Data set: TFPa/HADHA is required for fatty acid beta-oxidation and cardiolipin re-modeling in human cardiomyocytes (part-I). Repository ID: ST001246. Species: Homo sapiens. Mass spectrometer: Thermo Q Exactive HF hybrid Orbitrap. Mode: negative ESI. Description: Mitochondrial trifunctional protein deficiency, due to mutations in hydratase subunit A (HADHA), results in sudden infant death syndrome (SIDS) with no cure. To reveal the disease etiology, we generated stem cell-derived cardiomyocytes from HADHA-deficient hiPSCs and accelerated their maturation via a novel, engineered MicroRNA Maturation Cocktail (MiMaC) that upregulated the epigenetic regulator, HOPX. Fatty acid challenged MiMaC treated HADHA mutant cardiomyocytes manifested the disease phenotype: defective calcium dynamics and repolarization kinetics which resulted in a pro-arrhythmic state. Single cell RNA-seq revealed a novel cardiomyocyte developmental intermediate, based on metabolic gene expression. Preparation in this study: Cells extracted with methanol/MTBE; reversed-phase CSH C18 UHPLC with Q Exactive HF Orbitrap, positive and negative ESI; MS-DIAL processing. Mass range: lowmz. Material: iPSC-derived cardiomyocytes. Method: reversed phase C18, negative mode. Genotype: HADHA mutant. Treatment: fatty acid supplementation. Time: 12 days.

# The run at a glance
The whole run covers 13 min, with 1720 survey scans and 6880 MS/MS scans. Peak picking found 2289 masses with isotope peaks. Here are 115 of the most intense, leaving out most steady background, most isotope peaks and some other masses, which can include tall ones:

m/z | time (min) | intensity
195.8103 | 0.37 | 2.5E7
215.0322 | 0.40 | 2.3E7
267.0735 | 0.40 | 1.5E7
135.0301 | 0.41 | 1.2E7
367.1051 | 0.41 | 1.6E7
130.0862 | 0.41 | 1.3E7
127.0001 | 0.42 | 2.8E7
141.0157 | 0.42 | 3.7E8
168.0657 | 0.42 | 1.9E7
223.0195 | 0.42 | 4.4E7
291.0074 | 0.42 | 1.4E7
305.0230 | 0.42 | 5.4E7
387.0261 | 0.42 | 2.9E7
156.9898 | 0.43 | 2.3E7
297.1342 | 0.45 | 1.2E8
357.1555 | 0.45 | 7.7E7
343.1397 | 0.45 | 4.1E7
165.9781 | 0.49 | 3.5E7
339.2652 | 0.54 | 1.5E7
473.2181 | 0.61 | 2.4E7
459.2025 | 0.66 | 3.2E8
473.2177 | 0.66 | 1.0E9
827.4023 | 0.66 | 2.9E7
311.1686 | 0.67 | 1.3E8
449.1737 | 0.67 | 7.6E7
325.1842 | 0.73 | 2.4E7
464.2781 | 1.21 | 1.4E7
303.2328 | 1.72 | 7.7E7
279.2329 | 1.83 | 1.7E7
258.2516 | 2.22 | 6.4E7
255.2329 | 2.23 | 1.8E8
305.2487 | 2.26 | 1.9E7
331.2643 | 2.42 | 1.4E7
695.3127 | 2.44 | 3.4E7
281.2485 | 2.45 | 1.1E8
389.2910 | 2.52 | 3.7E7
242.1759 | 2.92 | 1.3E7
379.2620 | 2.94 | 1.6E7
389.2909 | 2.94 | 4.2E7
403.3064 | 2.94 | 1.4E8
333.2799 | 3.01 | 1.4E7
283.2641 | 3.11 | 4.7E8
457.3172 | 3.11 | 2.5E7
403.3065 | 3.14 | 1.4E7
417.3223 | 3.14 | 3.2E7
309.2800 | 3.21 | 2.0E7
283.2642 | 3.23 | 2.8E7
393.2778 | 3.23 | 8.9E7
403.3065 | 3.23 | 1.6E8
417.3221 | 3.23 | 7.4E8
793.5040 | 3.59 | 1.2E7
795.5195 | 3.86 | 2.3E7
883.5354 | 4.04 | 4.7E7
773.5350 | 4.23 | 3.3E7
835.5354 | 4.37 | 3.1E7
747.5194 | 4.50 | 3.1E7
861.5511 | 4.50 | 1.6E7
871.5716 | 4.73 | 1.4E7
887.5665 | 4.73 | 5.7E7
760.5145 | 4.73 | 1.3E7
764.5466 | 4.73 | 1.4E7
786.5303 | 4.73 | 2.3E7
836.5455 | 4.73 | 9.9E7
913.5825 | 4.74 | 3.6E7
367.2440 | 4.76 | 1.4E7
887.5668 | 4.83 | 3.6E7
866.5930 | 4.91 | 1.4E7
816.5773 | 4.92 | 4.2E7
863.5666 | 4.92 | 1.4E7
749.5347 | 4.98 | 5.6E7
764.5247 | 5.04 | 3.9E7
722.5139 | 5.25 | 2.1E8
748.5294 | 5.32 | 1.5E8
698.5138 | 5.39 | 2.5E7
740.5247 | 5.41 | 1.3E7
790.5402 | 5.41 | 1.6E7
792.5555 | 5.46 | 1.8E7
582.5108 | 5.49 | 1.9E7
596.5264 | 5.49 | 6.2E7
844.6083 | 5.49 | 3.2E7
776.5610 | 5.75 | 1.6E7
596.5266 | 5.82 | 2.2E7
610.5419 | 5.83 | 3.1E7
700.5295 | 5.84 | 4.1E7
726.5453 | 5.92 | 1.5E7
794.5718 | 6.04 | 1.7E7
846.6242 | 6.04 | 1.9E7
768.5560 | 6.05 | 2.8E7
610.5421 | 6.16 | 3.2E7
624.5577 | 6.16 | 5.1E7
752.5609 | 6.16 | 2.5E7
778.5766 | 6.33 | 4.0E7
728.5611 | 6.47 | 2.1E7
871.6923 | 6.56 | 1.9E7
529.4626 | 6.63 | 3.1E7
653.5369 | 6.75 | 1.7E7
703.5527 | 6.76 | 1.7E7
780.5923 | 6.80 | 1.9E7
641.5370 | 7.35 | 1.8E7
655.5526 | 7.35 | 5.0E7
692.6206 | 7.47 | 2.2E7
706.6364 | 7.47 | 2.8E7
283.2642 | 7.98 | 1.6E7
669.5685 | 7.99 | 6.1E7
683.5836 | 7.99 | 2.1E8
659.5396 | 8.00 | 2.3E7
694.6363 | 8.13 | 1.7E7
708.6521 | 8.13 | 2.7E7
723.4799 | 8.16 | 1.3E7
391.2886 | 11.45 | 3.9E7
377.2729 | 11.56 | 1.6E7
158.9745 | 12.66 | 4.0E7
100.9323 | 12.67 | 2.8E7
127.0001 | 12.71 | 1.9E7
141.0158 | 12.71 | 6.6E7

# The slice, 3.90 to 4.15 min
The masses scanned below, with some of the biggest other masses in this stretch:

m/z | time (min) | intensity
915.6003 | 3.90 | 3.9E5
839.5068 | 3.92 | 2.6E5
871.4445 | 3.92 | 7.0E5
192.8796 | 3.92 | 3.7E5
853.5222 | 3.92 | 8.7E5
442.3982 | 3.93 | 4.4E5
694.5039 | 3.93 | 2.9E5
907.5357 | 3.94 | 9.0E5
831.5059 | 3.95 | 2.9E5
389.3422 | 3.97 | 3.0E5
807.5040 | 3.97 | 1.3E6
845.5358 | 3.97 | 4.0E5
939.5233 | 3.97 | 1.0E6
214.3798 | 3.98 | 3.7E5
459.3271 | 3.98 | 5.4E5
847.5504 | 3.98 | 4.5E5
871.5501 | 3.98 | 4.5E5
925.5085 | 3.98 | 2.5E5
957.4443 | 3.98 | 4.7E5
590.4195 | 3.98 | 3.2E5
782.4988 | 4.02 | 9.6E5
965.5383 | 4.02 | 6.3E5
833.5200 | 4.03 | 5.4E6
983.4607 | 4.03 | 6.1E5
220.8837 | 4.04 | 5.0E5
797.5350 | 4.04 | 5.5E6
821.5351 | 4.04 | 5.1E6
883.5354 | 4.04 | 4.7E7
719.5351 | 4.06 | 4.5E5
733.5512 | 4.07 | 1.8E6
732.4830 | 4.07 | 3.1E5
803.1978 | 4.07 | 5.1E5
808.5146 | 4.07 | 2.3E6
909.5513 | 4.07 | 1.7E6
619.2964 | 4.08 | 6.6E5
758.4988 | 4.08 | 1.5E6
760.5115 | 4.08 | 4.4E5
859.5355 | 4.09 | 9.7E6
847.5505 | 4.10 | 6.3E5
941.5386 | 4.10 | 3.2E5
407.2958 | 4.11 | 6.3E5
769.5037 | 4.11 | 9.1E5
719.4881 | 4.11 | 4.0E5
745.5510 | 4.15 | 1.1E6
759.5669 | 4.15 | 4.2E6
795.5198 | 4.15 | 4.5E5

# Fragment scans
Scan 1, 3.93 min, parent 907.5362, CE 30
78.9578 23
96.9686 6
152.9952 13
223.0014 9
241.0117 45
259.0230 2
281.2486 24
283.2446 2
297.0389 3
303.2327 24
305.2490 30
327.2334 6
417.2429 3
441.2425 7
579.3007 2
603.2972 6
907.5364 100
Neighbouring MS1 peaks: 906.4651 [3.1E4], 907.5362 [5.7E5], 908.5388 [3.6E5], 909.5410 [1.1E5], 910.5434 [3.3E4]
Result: Fragments are those of a phosphatidylinositol. Mass fits PI 20:3_20:4, C49H81O13P, as [M-H]-. Double-bond positions are not determined.
Annotated peaks:
96.9686 H2O4P-
152.9952 C3H6O5P-
223.0014 C6H8O7P-
241.0117 C6H10O8P-
259.0230 C6H12O9P-
281.2486 C18H33O2-
297.0389 C9H14O9P-
303.2327 C20H31O2-
305.2490 C20H33O2-
327.2334 C22H31O2-
417.2429 C28H33O3-
441.2425 C30H33O3-
907.5364 precursor

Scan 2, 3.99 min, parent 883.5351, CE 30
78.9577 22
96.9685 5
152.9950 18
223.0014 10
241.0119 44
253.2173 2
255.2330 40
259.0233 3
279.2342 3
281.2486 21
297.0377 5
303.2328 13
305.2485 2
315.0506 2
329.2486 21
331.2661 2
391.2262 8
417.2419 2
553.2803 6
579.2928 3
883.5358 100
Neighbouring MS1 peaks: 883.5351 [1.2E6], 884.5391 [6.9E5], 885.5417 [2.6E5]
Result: phosphatidylinositol; PI 38:5; C47H81O13P; [M-H]-.
Annotated peaks:
152.9950 C3H6O5P-
223.0014 C6H8O7P-
241.0119 C6H10O8P-
253.2173 C16H29O2-
255.2330 C16H31O2-
259.0233 C6H12O9P-
281.2486 C18H33O2-
297.0377 C9H14O9P-
303.2328 C20H31O2-
305.2485 C20H33O2-
315.0506 C16H11O7-
329.2486 C22H33O2-
391.2262 C19H36O6P-
417.2419 C21H38O6P-
579.2928 C27H48O11P-
883.5358 precursor

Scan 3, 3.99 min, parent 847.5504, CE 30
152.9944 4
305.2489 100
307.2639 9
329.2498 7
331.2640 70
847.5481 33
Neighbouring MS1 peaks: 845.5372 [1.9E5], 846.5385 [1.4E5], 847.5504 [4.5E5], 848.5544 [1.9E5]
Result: Level 3: PG 20:3_22:4 | C48H81O10P | [M-H]-. Double-bond positions are not determined.
Annotated peaks:
305.2489 C20H33O2-
307.2639 C20H35O2-
331.2640 C22H35O2-
847.5481 precursor

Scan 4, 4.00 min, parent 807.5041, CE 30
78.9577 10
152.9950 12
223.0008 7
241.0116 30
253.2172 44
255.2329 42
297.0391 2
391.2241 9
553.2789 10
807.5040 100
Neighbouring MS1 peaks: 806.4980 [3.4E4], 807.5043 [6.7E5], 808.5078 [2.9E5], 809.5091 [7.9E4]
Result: Level 3: PI 16:0_16:1 | C41H77O13P | [M-H]-. Double-bond positions are not determined.
Annotated peaks:
152.9950 C3H6O5P-
223.0008 C6H8O7P-
241.0116 C6H10O8P-
253.2172 C16H29O2-
255.2329 C16H31O2-
553.2789 C25H46O11P-
807.5040 precursor

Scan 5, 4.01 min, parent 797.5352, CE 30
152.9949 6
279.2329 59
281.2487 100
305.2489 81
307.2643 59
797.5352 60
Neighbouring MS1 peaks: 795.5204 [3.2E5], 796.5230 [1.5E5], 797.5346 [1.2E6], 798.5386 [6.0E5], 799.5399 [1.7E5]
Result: [M-H]- of PG 38:4, C44H79O10P (rule-based lipid annotation). Only the total of carbons and double bonds is known.
Annotated peaks:
152.9949 C3H6O5P-
279.2329 C18H31O2-
281.2487 C18H33O2-
305.2489 C20H33O2-
307.2643 C20H35O2-
797.5352 precursor

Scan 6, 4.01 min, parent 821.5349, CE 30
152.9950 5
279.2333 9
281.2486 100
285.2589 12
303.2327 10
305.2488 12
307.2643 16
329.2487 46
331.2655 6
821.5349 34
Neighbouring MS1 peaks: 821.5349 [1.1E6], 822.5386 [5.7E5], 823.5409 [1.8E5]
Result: phosphatidylglycerol (or its isomer BMP); PG 18:1_22:5; C46H79O10P; [M-H]-.
Annotated peaks:
152.9950 C3H6O5P-
279.2333 C18H31O2-
281.2486 C18H33O2-
285.2589 C21H33-
303.2327 C20H31O2-
305.2488 C20H33O2-
307.2643 C20H35O2-
329.2487 C22H33O2-
821.5349 precursor

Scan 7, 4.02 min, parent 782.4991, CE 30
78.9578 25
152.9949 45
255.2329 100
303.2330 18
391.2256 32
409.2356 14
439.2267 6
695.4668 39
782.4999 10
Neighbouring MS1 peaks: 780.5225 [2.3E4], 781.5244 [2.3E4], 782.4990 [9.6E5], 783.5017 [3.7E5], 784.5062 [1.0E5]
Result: Level 3: PS 16:0_20:4 | C42H74NO10P | [M-H]-. Double-bond positions are not determined.
Annotated peaks:
152.9949 C3H6O5P-
255.2329 C16H31O2-
303.2330 C20H31O2-
391.2256 C19H36O6P-
409.2356 C19H38O7P-
695.4668 C39H68O8P-
782.4999 precursor

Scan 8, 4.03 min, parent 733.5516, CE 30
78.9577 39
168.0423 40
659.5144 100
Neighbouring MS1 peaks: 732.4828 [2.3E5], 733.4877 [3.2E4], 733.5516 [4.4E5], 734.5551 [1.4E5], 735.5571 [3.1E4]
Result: [M+CH3COO]- of SM 32:1;O2, C37H75N2O6P. Confidence 0.97.
Annotated peaks:
168.0423 C4H11NO4P-
659.5144 C36H72N2O6P-

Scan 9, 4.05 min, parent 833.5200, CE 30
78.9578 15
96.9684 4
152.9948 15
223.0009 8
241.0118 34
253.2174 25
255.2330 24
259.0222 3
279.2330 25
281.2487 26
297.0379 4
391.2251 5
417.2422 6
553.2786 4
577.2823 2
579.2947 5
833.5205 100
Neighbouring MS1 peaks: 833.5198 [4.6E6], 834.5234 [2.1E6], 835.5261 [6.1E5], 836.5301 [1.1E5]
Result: Lipid: PI 34:2 (C43H79O13P, [M-H]-). Sum composition; the individual chains are not resolved.
Annotated peaks:
152.9948 C3H6O5P-
223.0009 C6H8O7P-
241.0118 C6H10O8P-
253.2174 C16H29O2-
255.2330 C16H31O2-
259.0222 C6H12O9P-
279.2330 C18H31O2-
281.2487 C18H33O2-
297.0379 C9H14O9P-
391.2251 C19H36O6P-
553.2786 C25H46O11P-
579.2947 C27H48O11P-
833.5205 precursor

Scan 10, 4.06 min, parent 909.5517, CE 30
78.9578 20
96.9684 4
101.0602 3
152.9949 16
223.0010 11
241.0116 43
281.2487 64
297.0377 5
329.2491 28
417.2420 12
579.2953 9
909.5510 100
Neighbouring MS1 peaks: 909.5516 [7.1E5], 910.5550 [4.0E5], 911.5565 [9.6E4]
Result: Fragments are those of a phosphatidylinositol. Mass fits PI 18:1_22:5, C49H83O13P, as [M-H]-.
Annotated peaks:
101.0602 C5H9O2-
152.9949 C3H6O5P-
223.0010 C6H8O7P-
241.0116 C6H10O8P-
281.2487 C18H33O2-
297.0377 C9H14O9P-
329.2491 C22H33O2-
417.2420 C21H38O6P-
579.2953 C27H48O11P-
909.5510 precursor

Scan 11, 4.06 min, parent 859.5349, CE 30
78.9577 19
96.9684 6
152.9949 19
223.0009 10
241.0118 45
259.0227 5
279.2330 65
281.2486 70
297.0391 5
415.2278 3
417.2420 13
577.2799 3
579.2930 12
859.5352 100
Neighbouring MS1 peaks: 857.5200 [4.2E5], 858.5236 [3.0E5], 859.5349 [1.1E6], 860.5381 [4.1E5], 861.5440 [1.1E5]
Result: [M-H]- of PI 18:1_18:2, C45H81O13P (rule-based lipid annotation).
Annotated peaks:
152.9949 C3H6O5P-
223.0009 C6H8O7P-
241.0118 C6H10O8P-
259.0227 C6H12O9P-
279.2330 C18H31O2-
281.2486 C18H33O2-
415.2278 C28H31O3-
417.2420 C21H38O6P-
579.2930 C27H48O11P-
859.5352 precursor

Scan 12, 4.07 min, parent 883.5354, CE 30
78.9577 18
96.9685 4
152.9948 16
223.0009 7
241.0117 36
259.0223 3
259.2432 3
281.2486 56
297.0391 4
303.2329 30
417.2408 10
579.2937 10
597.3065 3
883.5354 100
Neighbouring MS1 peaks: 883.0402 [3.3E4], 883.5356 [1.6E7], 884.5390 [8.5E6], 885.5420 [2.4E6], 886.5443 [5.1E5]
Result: Fragments are those of a phosphatidylinositol. Mass fits PI 18:1_20:4, C47H81O13P, as [M-H]-. Double-bond positions are not determined.
Annotated peaks:
152.9948 C3H6O5P-
223.0009 C6H8O7P-
241.0117 C6H10O8P-
259.0223 C6H12O9P-
259.2432 C19H31-
281.2486 C18H33O2-
303.2329 C20H31O2-
417.2408 C21H38O6P-
579.2937 C27H48O11P-
883.5354 precursor

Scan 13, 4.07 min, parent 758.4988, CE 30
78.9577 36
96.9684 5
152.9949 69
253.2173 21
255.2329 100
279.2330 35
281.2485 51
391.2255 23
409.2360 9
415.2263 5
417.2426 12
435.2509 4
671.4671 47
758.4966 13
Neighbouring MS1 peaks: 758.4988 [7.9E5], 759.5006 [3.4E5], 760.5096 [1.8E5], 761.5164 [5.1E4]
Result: Fragments are those of a phosphatidylserine. Mass fits PS 34:2, C40H74NO10P, as [M-H]-. Only the total of carbons and double bonds is known.
Annotated peaks:
152.9949 C3H6O5P-
253.2173 C16H29O2-
255.2329 C16H31O2-
279.2330 C18H31O2-
281.2485 C18H33O2-
391.2255 C19H36O6P-
409.2360 C19H38O7P-
415.2263 C21H36O6P-
435.2509 C21H40O7P-
671.4671 C37H68O8P-
758.4966 precursor

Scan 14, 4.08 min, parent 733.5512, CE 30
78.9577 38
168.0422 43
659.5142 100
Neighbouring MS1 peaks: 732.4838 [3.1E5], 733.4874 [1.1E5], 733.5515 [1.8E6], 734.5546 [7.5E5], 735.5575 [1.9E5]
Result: [M+CH3COO]- of SM 32:1;O2, C37H75N2O6P. Confidence 0.97.
Annotated peaks:
168.0422 C4H11NO4P-
659.5142 C36H72N2O6P-

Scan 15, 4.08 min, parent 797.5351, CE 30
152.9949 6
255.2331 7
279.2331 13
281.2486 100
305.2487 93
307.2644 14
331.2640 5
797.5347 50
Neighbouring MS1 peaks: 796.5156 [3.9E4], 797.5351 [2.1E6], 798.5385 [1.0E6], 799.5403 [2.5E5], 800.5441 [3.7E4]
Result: [M-H]- of PG 18:1_20:3, C44H79O10P (rule-based lipid annotation).
Annotated peaks:
152.9949 C3H6O5P-
255.2331 C16H31O2-
279.2331 C18H31O2-
281.2486 C18H33O2-
305.2487 C20H33O2-
307.2644 C20H35O2-
331.2640 C22H35O2-
797.5347 precursor

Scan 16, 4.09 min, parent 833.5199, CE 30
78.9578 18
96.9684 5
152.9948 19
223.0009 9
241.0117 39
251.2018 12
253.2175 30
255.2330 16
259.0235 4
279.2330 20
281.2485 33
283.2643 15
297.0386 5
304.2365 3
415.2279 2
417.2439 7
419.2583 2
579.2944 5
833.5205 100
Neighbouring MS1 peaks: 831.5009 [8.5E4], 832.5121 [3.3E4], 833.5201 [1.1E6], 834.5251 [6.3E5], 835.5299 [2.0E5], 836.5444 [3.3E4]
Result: [M-H]- of PI 34:2, C43H79O13P (rule-based lipid annotation). Sum composition; the individual chains are not resolved.
Annotated peaks:
223.0009 C6H8O7P-
241.0117 C6H10O8P-
251.2018 C16H27O2-
253.2175 C16H29O2-
255.2330 C16H31O2-
279.2330 C18H31O2-
281.2485 C18H33O2-
283.2643 C18H35O2-
297.0386 C9H14O9P-
415.2279 C28H31O3-
417.2439 C28H33O3-
419.2583 C28H35O3-
579.2944 C27H48O11P-
833.5205 precursor

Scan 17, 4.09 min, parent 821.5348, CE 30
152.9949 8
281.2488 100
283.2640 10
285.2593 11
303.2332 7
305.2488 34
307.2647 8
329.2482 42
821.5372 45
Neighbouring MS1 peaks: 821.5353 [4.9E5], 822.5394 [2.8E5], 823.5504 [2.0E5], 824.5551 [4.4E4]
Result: Level 3: PG 40:6 | C46H79O10P | [M-H]-. Only the total of carbons and double bonds is known.
Annotated peaks:
152.9949 C3H6O5P-
281.2488 C18H33O2-
283.2640 C18H35O2-
285.2593 C21H33-
303.2332 C20H31O2-
305.2488 C20H33O2-
307.2647 C20H35O2-
329.2482 C22H33O2-
821.5372 precursor

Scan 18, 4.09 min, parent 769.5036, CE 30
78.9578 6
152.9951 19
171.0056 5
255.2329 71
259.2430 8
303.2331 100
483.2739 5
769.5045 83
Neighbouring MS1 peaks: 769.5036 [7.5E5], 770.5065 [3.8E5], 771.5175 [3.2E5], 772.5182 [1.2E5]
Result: Fragments are those of a phosphatidylglycerol (or its isomer BMP). Mass fits PG 16:0_20:4, C42H75O10P, as [M-H]-. Double-bond positions are not determined.
Annotated peaks:
152.9951 C3H6O5P-
171.0056 C3H8O6P-
255.2329 C16H31O2-
259.2430 C19H31-
303.2331 C20H31O2-
483.2739 C22H44O9P-
769.5045 precursor

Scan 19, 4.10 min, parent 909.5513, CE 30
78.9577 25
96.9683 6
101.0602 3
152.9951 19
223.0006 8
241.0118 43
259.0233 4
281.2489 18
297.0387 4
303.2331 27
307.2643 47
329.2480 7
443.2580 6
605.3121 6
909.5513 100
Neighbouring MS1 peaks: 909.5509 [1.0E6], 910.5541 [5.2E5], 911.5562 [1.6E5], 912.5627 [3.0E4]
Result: Fragments are those of a phosphatidylinositol. Mass fits PI 20:2_20:4, C49H83O13P, as [M-H]-. Chain lengths come from the fragments; sn-positions and double-bond positions are open.
Annotated peaks:
101.0602 C5H9O2-
152.9951 C3H6O5P-
223.0006 C6H8O7P-
241.0118 C6H10O8P-
259.0233 C6H12O9P-
281.2489 C18H33O2-
297.0387 C9H14O9P-
303.2331 C20H31O2-
307.2643 C20H35O2-
329.2480 C22H33O2-
909.5513 precursor

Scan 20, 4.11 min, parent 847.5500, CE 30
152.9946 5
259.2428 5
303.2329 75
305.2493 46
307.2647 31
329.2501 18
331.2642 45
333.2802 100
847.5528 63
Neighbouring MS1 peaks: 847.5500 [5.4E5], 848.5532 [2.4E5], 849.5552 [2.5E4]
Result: [M-H]- of PG 42:7, C48H81O10P (rule-based lipid annotation). Only the total of carbons and double bonds is known.
Annotated peaks:
259.2428 C19H31-
303.2329 C20H31O2-
305.2493 C20H33O2-
307.2647 C20H35O2-
331.2642 C22H35O2-
333.2802 C22H37O2-
847.5528 precursor

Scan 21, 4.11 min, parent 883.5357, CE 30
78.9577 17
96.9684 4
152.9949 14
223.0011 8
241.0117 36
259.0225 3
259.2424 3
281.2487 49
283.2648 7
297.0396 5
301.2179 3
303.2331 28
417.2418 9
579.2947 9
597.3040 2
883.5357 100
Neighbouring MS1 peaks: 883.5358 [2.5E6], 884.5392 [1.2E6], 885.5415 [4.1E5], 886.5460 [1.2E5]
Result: Fragments are those of a phosphatidylinositol. Mass fits PI 18:1_20:4, C47H81O13P, as [M-H]-. Chain lengths come from the fragments; sn-positions and double-bond positions are open.
Annotated peaks:
152.9949 C3H6O5P-
223.0011 C6H8O7P-
241.0117 C6H10O8P-
259.0225 C6H12O9P-
259.2424 C19H31-
281.2487 C18H33O2-
283.2648 C18H35O2-
297.0396 C16H9O6-
301.2179 C20H29O2-
303.2331 C20H31O2-
417.2418 C21H38O6P-
579.2947 C27H48O11P-
597.3040 C27H50O12P-
883.5357 precursor

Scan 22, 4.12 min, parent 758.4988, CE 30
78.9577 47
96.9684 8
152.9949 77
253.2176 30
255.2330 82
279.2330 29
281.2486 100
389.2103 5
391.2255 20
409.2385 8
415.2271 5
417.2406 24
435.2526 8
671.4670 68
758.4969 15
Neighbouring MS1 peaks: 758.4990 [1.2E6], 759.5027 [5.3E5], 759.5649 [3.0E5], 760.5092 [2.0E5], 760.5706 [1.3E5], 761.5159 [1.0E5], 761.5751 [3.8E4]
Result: Fragments are those of a phosphatidylserine. Mass fits PS 34:2, C40H74NO10P, as [M-H]-. Sum composition; the individual chains are not resolved.
Annotated peaks:
152.9949 C3H6O5P-
253.2176 C16H29O2-
255.2330 C16H31O2-
279.2330 C18H31O2-
281.2486 C18H33O2-
389.2103 C19H34O6P-
391.2255 C19H36O6P-
409.2385 C26H33O4-
415.2271 C28H31O3-
417.2406 C21H38O6P-
435.2526 C21H40O7P-
671.4670 C37H68O8P-
758.4969 precursor

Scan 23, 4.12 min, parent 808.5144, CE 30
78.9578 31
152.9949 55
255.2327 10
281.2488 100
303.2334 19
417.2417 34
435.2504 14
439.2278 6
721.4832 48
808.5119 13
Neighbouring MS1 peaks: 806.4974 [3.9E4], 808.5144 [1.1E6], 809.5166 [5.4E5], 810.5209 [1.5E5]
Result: [M-H]- of PS 18:1_20:4, C44H76NO10P (rule-based lipid annotation).
Annotated peaks:
152.9949 C3H6O5P-
255.2327 C16H31O2-
281.2488 C18H33O2-
303.2334 C20H31O2-
417.2417 C21H38O6P-
435.2504 C21H40O7P-
439.2278 C30H31O3-
808.5119 precursor

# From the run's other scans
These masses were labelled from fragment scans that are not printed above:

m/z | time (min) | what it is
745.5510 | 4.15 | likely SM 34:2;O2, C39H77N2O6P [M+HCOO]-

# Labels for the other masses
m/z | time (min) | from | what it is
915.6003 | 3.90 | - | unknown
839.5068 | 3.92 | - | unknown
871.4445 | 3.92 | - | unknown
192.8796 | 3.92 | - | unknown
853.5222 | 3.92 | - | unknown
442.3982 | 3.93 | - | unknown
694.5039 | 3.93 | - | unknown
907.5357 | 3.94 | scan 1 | PI 20:3_20:4, C49H81O13P [M-H]-
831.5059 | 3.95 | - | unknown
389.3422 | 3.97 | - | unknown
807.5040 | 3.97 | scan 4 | PI 16:0_16:1, C41H77O13P [M-H]-
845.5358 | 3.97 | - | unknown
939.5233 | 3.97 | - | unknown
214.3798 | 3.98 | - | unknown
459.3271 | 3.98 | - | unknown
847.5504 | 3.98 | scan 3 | PG 20:3_22:4 or its isomer BMP, C48H81O10P [M-H]-
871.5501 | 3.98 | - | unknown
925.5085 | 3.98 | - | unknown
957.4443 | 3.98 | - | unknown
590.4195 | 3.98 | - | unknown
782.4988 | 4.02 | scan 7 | PS 16:0_20:4, C42H74NO10P [M-H]-
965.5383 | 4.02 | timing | probably [M-H+CH3COONa]- of the molecule that gives 883.5354 (PI 38:5)
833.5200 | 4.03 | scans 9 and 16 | PI 34:2, C43H79O13P [M-H]-
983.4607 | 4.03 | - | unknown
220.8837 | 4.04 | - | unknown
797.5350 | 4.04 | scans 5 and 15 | PG 38:4 or its isomer BMP, C44H79O10P [M-H]-
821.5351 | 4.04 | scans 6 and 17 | PG 18:1_22:5 or its isomer BMP, C46H79O10P [M-H]-
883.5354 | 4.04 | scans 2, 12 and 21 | PI 38:5, C47H81O13P [M-H]-
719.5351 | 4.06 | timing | probably [M+HCOO]- of the molecule that gives 733.5512 (SM 32:1;O2)
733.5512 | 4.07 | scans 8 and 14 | SM 32:1;O2, C37H75N2O6P [M+CH3COO]-
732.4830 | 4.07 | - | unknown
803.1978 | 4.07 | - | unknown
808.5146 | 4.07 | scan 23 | PS 18:1_20:4, C44H76NO10P [M-H]-
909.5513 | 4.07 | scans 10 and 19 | PI 18:1_22:5, C49H83O13P [M-H]-
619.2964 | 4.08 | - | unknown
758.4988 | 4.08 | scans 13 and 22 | PS 34:2, C40H74NO10P [M-H]-
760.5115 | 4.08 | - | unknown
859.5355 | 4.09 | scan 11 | PI 18:1_18:2, C45H81O13P [M-H]-
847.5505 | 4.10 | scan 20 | PG 42:7 or its isomer BMP, C48H81O10P [M-H]-
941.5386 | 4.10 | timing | probably [M-H+CH3COONa]- of the molecule that gives 859.5355 (PI 18:1_18:2)
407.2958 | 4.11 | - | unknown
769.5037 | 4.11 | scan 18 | PG 16:0_20:4 or its isomer BMP, C42H75O10P [M-H]-
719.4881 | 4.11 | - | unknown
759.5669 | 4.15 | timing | probably [M+CH3COO]- of the molecule that gives 745.5510 (likely SM 34:2;O2)
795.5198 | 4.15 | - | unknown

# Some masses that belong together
- At 4.04 min, 2 masses probably come from one molecule, PI 38:5 (C47H81O13P): 883.5354 [M-H]- and 965.5383 [M-H+CH3COONa]-.
- At 4.07 min, 2 masses probably come from one molecule, SM 32:1;O2 (C37H75N2O6P): 733.5512 [M+CH3COO]- and 719.5351 [M+HCOO]-.
- At 4.09 min, 2 masses probably come from one molecule, PI 18:1_18:2 (C45H81O13P): 859.5355 [M-H]- and 941.5386 [M-H+CH3COONa]-.
- At 4.15 min, 2 masses probably come from one molecule, likely SM 34:2;O2 (C39H77N2O6P): 745.5510 [M+HCOO]- and 759.5669 [M+CH3COO]-.